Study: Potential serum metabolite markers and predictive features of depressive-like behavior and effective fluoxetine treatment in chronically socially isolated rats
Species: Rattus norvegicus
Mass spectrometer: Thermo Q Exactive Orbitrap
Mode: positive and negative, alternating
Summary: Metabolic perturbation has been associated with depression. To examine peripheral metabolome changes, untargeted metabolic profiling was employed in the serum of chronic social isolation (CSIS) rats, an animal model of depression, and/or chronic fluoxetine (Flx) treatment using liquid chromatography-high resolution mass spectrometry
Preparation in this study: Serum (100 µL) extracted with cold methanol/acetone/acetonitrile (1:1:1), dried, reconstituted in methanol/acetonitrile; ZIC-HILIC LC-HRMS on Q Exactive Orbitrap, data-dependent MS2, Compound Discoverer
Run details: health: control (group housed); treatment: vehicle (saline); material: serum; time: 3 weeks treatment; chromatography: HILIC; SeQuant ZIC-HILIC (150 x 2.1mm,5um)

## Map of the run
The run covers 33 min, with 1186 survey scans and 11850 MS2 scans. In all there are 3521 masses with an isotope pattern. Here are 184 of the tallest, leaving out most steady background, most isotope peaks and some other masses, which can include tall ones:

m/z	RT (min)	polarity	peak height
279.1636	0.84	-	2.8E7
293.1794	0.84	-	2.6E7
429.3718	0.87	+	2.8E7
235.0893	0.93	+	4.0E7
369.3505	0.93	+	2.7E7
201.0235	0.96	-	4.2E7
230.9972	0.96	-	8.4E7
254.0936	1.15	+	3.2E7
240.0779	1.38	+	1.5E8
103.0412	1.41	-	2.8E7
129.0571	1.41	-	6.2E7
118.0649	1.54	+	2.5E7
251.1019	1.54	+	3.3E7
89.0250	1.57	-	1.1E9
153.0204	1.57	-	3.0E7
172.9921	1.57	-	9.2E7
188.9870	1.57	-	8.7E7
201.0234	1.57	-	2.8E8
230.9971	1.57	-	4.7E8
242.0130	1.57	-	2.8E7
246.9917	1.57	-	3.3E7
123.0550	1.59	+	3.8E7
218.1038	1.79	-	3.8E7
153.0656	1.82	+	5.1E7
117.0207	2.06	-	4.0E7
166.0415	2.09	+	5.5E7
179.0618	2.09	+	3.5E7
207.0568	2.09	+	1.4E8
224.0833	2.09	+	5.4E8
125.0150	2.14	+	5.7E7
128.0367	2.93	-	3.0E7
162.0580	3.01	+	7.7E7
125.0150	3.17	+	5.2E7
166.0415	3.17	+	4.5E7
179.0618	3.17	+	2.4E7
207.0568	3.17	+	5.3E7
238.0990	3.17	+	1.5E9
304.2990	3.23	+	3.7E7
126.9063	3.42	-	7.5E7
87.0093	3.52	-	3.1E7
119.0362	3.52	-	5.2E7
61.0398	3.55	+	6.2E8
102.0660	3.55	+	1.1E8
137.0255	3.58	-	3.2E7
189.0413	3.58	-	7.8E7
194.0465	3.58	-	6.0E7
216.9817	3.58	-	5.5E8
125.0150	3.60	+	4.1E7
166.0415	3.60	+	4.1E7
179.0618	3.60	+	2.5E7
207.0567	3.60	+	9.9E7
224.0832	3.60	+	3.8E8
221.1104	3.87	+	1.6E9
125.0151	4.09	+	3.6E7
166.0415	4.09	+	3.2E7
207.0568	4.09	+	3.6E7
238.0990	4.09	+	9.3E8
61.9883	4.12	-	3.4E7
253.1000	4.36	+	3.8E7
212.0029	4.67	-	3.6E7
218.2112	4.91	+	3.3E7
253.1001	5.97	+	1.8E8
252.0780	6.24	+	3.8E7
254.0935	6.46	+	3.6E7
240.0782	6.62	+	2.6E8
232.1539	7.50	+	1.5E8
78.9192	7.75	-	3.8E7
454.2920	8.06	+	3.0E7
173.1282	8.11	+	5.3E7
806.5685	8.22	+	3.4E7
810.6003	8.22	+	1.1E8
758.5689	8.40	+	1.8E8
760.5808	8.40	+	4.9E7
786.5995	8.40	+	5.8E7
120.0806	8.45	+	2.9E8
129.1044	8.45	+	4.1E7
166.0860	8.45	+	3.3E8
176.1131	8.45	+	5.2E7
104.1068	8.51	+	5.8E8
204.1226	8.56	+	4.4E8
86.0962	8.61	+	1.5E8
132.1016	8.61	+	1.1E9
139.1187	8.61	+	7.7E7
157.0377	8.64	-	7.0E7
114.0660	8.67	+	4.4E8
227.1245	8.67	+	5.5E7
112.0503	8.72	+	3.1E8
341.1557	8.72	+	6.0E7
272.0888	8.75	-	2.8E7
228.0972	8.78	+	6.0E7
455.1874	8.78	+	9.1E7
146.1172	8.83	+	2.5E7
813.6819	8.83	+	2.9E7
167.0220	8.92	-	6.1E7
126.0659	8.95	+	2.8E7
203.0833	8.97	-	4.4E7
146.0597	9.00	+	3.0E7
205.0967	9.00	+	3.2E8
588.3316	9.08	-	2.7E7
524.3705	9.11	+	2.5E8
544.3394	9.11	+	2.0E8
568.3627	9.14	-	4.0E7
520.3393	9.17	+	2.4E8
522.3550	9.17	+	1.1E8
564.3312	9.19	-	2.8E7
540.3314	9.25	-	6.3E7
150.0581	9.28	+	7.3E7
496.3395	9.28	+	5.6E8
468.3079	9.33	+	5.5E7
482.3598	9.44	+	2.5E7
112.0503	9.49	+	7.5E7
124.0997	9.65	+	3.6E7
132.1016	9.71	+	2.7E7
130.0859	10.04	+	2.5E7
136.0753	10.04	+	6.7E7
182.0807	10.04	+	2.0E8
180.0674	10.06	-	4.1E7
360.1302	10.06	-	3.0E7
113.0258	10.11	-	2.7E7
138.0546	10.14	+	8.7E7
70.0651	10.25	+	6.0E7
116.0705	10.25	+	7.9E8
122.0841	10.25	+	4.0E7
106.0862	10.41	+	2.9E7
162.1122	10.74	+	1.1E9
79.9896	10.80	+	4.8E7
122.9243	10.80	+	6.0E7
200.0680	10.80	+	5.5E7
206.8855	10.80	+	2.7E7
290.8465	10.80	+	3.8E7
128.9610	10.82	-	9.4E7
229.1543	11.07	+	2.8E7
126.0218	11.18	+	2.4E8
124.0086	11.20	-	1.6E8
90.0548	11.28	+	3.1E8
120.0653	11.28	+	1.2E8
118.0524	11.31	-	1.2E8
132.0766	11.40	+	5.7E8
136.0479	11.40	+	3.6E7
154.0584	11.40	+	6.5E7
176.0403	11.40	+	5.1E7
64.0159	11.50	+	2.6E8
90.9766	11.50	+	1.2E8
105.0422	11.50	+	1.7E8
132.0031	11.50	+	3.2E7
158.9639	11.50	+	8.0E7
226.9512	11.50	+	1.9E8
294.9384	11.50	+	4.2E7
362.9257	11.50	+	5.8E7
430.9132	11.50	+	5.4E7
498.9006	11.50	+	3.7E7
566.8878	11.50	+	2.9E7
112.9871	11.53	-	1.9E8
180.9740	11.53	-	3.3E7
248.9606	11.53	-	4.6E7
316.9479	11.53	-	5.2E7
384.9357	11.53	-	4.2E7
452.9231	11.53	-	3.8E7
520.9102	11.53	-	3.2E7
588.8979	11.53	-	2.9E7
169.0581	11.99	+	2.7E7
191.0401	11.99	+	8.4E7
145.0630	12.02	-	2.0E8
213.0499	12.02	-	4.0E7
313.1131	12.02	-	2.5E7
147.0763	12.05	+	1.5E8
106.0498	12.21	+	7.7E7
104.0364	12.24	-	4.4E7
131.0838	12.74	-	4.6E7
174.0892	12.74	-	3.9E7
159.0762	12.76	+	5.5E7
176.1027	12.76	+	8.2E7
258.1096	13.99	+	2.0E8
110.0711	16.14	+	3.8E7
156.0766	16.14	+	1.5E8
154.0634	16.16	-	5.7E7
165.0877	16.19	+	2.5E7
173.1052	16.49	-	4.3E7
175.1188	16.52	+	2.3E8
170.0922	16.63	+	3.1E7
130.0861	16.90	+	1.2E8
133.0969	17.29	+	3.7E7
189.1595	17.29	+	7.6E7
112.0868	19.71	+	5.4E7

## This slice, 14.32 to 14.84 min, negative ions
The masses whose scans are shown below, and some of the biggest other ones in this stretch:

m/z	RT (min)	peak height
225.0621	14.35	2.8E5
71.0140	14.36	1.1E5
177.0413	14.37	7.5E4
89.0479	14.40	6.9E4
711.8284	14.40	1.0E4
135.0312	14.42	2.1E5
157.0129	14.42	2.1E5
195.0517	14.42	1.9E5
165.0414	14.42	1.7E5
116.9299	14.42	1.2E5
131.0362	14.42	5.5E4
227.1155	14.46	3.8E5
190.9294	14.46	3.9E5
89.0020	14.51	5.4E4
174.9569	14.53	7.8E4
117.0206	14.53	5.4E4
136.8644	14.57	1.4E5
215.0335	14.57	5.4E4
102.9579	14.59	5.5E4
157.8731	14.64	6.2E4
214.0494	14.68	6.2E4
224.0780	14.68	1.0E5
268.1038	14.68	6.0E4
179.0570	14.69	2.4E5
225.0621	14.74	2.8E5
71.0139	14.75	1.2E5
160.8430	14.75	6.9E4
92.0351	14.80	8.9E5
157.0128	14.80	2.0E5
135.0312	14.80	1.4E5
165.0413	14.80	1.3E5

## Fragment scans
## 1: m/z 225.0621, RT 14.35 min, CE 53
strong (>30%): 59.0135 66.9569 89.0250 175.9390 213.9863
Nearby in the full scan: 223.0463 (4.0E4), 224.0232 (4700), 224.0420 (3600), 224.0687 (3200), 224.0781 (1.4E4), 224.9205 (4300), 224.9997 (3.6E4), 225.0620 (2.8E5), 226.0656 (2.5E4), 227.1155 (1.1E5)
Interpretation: Tentative composition C8H9N4O4-. Another ion of the same compound would help confirm this.
Peak assignments:
- 59.0135: C2H3O2-
- 89.0250: C3H5O3-

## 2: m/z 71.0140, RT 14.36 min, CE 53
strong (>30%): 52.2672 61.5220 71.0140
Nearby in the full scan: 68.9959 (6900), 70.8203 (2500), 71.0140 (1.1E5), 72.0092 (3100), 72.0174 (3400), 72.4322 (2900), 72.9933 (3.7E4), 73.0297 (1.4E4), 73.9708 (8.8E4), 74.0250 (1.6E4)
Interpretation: Tentative composition C3H3O2-. Another ion of the same compound would help confirm this.

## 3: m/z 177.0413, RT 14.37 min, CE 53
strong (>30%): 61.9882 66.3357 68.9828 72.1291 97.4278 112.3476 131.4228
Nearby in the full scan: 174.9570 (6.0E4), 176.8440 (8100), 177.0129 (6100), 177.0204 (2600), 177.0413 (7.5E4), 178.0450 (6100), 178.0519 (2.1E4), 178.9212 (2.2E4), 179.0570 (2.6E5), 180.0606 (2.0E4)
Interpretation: Tentative composition C7H5N4O2-. Another ion of the same compound would help confirm this. Some main peaks are unassigned, so the spectrum may be mixed.

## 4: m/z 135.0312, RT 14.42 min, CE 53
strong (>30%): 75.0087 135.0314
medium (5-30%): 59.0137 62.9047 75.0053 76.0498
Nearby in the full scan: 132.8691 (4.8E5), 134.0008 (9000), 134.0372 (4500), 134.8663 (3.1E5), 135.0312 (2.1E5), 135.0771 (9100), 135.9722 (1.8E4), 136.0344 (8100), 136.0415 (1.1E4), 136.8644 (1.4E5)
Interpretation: Tentative composition C5H3N4O-. Another ion of the same compound would help confirm this. The spectrum may be mixed.

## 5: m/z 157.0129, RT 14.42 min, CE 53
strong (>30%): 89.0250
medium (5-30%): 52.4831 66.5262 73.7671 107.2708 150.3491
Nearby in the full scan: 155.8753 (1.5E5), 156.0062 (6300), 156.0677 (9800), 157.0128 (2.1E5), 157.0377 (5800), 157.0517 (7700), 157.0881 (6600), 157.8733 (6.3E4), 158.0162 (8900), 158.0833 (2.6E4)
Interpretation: Tentative composition C5H2N4NaO-. Another ion of the same compound would help confirm this. Some main peaks are unassigned, so the spectrum may be mixed.

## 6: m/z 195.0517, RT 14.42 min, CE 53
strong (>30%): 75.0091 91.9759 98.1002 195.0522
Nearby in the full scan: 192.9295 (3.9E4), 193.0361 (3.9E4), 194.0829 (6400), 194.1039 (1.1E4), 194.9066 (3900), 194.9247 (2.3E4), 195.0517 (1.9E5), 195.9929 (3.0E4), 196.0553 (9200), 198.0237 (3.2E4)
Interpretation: Tentative composition C7H7N4O3-.
Peak assignments:
- 75.0091: C2H3O3-
- 195.0522: C7H7N4O3- precursor

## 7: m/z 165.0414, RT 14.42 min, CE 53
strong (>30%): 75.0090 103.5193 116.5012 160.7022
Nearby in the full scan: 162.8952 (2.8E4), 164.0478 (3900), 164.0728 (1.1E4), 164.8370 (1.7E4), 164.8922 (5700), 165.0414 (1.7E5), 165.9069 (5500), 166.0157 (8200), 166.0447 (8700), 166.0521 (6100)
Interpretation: Tentative composition C6H5N4O2-. Another ion of the same compound would help confirm this. Some main peaks are unassigned, so the spectrum may be mixed.

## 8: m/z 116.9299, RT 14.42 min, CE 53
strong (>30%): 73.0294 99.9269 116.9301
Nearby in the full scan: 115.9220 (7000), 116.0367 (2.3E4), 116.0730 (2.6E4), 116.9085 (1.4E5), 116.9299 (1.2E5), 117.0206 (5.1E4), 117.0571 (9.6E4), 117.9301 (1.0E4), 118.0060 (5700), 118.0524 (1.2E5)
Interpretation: Reads as inorganic or metal-containing ion. A better scan would help confirm this. The spectrum may be mixed.

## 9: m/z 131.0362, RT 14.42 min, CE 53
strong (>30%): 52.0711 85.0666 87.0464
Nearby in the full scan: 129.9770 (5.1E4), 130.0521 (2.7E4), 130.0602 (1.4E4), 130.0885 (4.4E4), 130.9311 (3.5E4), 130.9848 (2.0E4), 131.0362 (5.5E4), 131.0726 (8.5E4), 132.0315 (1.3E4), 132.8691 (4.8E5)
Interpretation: Tentative composition C6H3N4-. The spectrum may be mixed.

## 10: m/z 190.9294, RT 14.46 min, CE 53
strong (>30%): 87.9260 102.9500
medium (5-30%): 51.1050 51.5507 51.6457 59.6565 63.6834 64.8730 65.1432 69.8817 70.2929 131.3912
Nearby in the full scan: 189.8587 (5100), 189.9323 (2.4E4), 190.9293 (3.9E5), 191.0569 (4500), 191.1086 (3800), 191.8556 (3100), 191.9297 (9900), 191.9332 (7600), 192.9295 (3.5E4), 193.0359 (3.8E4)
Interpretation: Reads as inorganic or metal-containing ion. A better scan would help confirm this.

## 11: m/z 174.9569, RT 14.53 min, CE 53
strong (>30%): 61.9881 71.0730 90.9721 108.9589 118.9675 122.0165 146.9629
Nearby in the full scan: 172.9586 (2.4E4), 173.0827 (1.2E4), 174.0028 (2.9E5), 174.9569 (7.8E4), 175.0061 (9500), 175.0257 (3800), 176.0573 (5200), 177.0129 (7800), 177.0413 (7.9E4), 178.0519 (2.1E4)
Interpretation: Reads as inorganic or metal-containing ion.

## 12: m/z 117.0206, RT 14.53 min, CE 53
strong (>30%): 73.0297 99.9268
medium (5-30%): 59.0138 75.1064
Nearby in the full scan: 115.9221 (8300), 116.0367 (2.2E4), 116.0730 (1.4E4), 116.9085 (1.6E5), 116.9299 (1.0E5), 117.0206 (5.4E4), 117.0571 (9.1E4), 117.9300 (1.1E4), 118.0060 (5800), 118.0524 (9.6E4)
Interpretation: Tentative composition C5HN4-. Another ion of the same compound would help confirm this. Some main peaks are unassigned, so the spectrum may be mixed. The spectrum may be mixed.

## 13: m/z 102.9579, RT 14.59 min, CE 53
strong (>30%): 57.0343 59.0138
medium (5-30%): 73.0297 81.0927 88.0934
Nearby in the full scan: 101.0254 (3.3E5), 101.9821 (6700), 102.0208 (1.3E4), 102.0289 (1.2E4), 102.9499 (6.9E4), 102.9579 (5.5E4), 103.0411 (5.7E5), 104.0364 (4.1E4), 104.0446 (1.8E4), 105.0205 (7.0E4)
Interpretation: No formula scored well. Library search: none. The spectrum may be mixed.

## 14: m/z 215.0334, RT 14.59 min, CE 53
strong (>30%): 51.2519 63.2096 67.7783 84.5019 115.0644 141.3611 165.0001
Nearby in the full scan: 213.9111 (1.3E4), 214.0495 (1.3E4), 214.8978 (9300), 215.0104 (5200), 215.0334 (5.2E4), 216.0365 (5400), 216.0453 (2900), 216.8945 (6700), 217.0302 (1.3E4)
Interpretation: Tentative composition C7H8ClN4O2-. Another ion of the same compound would help confirm this. Some main peaks are unassigned, so the spectrum may be mixed.

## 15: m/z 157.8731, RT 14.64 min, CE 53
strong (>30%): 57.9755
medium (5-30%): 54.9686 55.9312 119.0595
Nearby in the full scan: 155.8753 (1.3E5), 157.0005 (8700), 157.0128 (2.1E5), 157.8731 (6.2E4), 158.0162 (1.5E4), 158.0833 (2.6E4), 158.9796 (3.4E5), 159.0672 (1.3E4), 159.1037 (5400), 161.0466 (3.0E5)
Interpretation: Reads as inorganic or metal-containing ion.

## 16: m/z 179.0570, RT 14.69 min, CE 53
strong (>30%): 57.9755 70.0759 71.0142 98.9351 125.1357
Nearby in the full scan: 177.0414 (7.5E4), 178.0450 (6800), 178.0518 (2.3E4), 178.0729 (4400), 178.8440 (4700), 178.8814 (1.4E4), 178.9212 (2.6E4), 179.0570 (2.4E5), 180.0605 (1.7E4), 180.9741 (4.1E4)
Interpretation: Tentative composition C7H7N4O2-. Some main peaks are unassigned, so the spectrum may be mixed.

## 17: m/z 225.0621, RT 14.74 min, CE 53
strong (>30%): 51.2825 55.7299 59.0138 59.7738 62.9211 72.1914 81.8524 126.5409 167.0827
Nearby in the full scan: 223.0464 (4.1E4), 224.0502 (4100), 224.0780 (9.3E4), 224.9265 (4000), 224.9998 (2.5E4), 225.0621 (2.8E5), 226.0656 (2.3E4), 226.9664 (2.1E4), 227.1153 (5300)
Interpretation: Tentative composition C8H9N4O4-. Another ion of the same compound would help confirm this. Some main peaks are unassigned, so the spectrum may be mixed.

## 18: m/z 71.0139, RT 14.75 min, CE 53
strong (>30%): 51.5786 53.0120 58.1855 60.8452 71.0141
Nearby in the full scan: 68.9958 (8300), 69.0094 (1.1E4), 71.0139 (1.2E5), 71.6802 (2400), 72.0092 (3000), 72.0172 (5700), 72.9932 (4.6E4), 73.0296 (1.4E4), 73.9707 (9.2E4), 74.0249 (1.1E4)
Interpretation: Tentative composition C3H3O2-. Another ion of the same compound would help confirm this. Some main peaks are unassigned, so the spectrum may be mixed.

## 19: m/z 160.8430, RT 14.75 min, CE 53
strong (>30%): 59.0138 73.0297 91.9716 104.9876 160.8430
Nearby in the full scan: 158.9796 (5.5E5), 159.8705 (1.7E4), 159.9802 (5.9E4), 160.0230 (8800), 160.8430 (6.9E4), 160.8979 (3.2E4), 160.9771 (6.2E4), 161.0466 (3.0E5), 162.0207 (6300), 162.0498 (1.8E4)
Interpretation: Reads as inorganic or metal-containing ion. A better scan would help confirm this. The spectrum may be mixed.

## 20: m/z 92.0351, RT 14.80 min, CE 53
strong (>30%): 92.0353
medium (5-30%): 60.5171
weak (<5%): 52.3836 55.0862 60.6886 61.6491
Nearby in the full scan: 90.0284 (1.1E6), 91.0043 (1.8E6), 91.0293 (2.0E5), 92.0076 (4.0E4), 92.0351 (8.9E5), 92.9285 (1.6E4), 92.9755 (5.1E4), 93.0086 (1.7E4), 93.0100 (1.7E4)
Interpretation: Tentative composition C2H6NO3-. A better scan would help confirm this.

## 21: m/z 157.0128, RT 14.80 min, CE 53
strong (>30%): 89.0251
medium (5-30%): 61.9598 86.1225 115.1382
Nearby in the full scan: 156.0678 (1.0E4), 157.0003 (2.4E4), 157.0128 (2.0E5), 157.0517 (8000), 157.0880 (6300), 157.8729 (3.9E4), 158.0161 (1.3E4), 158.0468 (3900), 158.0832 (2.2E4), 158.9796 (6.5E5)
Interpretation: Tentative composition C5H2N4NaO-. Another ion of the same compound would help confirm this. Some main peaks are unassigned, so the spectrum may be mixed.

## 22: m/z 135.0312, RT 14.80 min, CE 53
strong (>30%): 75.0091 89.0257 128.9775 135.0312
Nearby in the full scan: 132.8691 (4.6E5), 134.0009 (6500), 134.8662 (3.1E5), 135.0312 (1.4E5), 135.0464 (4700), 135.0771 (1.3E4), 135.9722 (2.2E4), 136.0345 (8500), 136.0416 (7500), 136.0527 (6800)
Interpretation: Tentative composition C5H3N4O-. The spectrum may be mixed.

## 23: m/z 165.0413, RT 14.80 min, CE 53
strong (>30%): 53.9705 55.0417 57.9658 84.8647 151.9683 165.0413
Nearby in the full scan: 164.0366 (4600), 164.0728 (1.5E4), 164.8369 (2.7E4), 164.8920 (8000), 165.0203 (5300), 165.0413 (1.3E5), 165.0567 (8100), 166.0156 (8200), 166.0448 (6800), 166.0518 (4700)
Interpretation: Tentative composition C6H5N4O2-. Another ion of the same compound would help confirm this. Some main peaks are unassigned, so the spectrum may be mixed.

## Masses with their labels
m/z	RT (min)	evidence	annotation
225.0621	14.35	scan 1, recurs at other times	tentatively C8H9N4O4- (perhaps background, or a peak's tail)
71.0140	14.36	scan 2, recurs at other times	tentatively C3H3O2- (perhaps background, or a peak's tail)
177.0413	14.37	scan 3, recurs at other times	tentatively C7H5N4O2- (the spectrum may be mixed) (perhaps background, or a peak's tail)
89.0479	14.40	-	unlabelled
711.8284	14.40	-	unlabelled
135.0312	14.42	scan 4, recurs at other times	tentatively C5H3N4O- (the spectrum may be mixed) (perhaps background, or a peak's tail)
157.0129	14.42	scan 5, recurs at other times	tentatively C5H2N4NaO- (the spectrum may be mixed) (perhaps background, or a peak's tail)
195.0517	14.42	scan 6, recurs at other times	tentatively C7H7N4O3- (perhaps background, or a peak's tail)
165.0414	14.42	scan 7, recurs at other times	tentatively C6H5N4O2- (the spectrum may be mixed) (perhaps background, or a peak's tail)
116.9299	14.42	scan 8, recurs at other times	probably an inorganic or metal-containing ion (perhaps background, or a peak's tail)
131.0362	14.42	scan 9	tentatively C6H3N4- (the spectrum may be mixed)
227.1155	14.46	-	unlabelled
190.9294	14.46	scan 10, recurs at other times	probably an inorganic or metal-containing ion (perhaps background, or a peak's tail)
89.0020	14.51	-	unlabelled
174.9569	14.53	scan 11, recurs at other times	probably an inorganic or metal-containing ion (perhaps background, or a peak's tail)
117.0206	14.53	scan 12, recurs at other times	tentatively C5HN4- (the spectrum may be mixed) (perhaps background, or a peak's tail)
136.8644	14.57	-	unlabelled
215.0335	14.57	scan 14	tentatively C7H8ClN4O2- (the spectrum may be mixed)
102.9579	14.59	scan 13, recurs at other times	unlabelled (perhaps background, or a peak's tail)
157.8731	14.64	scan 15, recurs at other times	probably an inorganic or metal-containing ion (perhaps background, or a peak's tail)
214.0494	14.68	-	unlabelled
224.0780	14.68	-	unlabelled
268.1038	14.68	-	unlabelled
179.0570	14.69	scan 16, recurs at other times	tentatively C7H7N4O2- (the spectrum may be mixed) (perhaps background, or a peak's tail)
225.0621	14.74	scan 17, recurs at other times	tentatively C8H9N4O4- (the spectrum may be mixed) (perhaps background, or a peak's tail)
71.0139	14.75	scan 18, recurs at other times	tentatively C3H3O2- (the spectrum may be mixed) (perhaps background, or a peak's tail)
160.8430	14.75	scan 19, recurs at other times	probably an inorganic or metal-containing ion (perhaps background, or a peak's tail)
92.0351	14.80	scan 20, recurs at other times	tentatively C2H6NO3- (perhaps background, or a peak's tail)
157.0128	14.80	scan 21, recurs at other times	tentatively C5H2N4NaO- (the spectrum may be mixed) (perhaps background, or a peak's tail)
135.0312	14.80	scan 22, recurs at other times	tentatively C5H3N4O- (the spectrum may be mixed) (perhaps background, or a peak's tail)
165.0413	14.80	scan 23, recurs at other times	tentatively C6H5N4O2- (the spectrum may be mixed) (perhaps background, or a peak's tail)